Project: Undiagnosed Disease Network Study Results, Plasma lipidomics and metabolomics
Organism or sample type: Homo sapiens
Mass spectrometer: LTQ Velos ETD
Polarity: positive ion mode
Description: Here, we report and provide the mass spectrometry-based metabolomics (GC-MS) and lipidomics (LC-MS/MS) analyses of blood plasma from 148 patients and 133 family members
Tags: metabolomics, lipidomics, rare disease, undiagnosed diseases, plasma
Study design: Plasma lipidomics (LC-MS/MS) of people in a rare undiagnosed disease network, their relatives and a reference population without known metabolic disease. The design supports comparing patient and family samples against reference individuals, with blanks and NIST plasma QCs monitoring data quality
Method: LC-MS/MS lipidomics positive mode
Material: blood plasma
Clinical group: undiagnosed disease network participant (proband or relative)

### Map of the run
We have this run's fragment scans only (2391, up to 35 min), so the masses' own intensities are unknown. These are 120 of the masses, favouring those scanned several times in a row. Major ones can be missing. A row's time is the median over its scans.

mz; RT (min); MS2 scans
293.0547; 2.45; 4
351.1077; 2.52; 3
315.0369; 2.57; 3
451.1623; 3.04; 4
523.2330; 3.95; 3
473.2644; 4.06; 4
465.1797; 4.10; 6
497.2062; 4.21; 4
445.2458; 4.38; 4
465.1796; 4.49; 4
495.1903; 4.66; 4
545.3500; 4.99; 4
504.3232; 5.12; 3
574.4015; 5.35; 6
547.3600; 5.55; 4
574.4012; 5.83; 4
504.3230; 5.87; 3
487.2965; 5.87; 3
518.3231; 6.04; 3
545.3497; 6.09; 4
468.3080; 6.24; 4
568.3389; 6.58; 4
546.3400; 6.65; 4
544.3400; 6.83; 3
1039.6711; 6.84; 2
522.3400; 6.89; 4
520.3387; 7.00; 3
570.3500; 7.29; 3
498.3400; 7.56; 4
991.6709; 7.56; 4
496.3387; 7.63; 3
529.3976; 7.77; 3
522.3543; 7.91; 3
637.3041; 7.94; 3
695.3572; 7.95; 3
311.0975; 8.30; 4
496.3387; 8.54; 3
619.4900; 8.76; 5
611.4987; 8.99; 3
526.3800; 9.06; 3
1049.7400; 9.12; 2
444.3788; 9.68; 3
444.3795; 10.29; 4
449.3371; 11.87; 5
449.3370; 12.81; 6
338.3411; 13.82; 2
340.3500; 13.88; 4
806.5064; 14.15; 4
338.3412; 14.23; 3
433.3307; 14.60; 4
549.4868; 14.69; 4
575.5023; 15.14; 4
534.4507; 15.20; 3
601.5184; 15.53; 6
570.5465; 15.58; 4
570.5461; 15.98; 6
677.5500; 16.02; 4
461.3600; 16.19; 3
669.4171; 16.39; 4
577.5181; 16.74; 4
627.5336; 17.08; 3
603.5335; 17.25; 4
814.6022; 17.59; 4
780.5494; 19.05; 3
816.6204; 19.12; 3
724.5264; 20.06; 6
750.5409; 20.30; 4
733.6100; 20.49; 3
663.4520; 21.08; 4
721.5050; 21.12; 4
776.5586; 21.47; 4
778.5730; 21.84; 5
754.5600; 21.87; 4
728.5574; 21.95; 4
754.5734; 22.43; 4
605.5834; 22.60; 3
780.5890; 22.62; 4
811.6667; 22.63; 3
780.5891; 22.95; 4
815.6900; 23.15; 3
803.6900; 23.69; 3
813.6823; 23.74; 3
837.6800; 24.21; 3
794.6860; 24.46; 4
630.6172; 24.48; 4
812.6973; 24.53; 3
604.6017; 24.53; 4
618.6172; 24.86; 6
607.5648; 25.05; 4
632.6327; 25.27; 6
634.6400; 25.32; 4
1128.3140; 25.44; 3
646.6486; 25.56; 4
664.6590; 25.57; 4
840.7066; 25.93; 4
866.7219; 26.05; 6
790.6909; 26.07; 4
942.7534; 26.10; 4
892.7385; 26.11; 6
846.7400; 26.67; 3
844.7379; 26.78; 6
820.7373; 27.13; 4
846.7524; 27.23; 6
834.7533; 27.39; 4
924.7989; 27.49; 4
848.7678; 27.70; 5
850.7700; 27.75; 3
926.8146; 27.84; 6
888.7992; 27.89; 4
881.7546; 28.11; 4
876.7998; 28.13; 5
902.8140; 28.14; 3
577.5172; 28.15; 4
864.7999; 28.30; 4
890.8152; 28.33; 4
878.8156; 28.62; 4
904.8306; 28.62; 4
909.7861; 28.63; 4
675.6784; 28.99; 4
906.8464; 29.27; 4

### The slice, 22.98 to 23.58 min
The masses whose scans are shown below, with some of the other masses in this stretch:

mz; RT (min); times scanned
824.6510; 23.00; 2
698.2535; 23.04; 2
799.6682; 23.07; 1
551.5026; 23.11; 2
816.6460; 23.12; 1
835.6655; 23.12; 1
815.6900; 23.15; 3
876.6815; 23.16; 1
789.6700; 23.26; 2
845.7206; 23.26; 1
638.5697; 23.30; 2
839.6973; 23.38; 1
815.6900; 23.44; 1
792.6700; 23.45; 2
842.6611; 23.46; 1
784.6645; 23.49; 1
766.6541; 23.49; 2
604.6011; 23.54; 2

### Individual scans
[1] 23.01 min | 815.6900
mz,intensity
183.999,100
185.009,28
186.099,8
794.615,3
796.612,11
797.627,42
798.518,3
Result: Best ion formula, uncertain: C47H94N2O6P+. What was isolated is the M+2 isotope of that ion.

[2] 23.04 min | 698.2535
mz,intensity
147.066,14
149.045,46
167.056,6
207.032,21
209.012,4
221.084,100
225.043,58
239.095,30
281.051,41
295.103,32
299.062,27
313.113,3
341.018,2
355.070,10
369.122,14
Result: By mass alone: 149.045 C5H9O5+, 147.066 C6H11O4+. Formula: undetermined. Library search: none.

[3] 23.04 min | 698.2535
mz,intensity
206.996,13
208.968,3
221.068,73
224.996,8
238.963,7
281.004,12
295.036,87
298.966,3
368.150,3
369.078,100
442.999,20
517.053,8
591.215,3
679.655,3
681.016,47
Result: Reads as siloxane background ion. This scan alone may not settle the call. Confidence 0.93.

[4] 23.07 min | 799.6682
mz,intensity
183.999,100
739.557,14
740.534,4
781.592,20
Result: The ion is C46H92N2O6P+. This scan alone may not settle the call.

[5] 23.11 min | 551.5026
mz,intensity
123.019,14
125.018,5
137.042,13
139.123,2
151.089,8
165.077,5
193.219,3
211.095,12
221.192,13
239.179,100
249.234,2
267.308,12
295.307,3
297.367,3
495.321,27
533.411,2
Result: The ion is C35H67O4+. Confidence 0.98. Likely class: Glycerolipids. This scan alone may not settle the call.
Assigned peaks:
  239.179 = C18H23+

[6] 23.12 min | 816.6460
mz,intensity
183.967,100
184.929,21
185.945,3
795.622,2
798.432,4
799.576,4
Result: Best ion formula, uncertain: C46H91NO8P+. Much of the strong signal is not assigned to this ion.

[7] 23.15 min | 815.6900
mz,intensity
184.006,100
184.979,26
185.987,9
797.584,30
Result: A weak lead: SM 42:2;O2, C47H93N2O6P, [M+H]+. What was isolated is the M+2 isotope of that ion. Confidence 0.63.

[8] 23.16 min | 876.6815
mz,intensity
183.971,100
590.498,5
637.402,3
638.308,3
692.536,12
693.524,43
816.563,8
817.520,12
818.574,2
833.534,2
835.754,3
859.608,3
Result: Best ion formula, uncertain: C52H95NO7P+. This scan alone may not settle the call. Much of the strong signal is not assigned to this ion.

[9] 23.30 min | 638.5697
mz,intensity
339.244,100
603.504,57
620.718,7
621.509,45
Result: Best ion formula, uncertain: C39H76NO5+. This scan alone may not settle the call. Much of the strong signal is not assigned to this ion.

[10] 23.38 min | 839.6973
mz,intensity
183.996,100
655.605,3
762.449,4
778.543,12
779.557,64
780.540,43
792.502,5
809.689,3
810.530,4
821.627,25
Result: The ion is C49H96N2O6P+. This scan alone may not settle the call. Much of the strong signal is not assigned to this ion.

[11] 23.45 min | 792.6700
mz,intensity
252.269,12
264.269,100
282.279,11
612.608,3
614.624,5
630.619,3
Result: Likely the lipid HexCer 42:2;O2 (C48H91NO8, [M+H-H2O]+). Confidence 0.82.
Assigned peaks:
  614.624 = C42H80NO+
  282.279 = C18H36NO+
  264.269 = C18H34N+
  252.269 = C17H34N+

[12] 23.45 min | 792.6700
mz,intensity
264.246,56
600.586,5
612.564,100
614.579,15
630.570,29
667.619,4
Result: Likely the lipid HexCer 42:2;O2 (C48H91NO8, [M+H-H2O]+). This scan alone may not settle the call. Confidence 0.76.
Assigned peaks:
  614.579 = C45H74+•
  612.564 = C45H72+•

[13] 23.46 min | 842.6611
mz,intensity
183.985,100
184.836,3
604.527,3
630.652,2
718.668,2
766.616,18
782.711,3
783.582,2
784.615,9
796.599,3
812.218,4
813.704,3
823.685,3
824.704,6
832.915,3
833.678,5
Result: Best ion formula, uncertain: C48H93NO8P+. This scan alone may not settle the call. Much of the strong signal is not assigned to this ion.

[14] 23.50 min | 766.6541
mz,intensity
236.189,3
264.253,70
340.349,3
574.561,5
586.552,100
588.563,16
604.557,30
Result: C46H88NO7+; most likely C46H89NO8 as [M+H-H2O]+. No structure assigned. This scan alone may not settle the call. Confidence 0.92.
Assigned peaks:
  604.557 = C43H72O+•
  588.563 = C43H72+•

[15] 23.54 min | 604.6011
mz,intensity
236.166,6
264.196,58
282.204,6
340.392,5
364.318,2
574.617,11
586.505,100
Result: The ion is C40H78NO2+. This scan alone may not settle the call. Much of the strong signal is not assigned to this ion.

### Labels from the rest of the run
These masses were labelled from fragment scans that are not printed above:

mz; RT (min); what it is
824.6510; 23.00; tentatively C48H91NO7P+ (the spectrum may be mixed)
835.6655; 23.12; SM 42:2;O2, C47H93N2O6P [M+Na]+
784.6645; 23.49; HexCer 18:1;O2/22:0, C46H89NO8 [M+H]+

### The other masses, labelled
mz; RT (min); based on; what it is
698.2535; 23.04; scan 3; probably a siloxane background ion
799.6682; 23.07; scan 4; probably C46H92N2O6P+
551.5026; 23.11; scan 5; probably C35H67O4+
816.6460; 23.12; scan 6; tentatively C46H91NO8P+ (the spectrum may be mixed)
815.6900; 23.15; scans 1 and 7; perhaps an isotope peak of C47H94N2O6P+
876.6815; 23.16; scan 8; tentatively C52H95NO7P+ (the spectrum may be mixed)
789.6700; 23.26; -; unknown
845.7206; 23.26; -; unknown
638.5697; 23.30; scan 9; tentatively C39H76NO5+ (the spectrum may be mixed)
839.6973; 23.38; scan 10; probably C49H96N2O6P+ (the spectrum may be mixed)
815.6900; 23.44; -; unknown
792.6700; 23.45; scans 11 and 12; likely HexCer 42:2;O2, C48H91NO8 [M+H-H2O]+
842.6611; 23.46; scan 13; tentatively C48H93NO8P+ (the spectrum may be mixed)
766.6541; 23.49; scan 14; probably C46H89NO8 [M+H-H2O]+
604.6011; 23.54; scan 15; probably C40H78NO2+ (the spectrum may be mixed)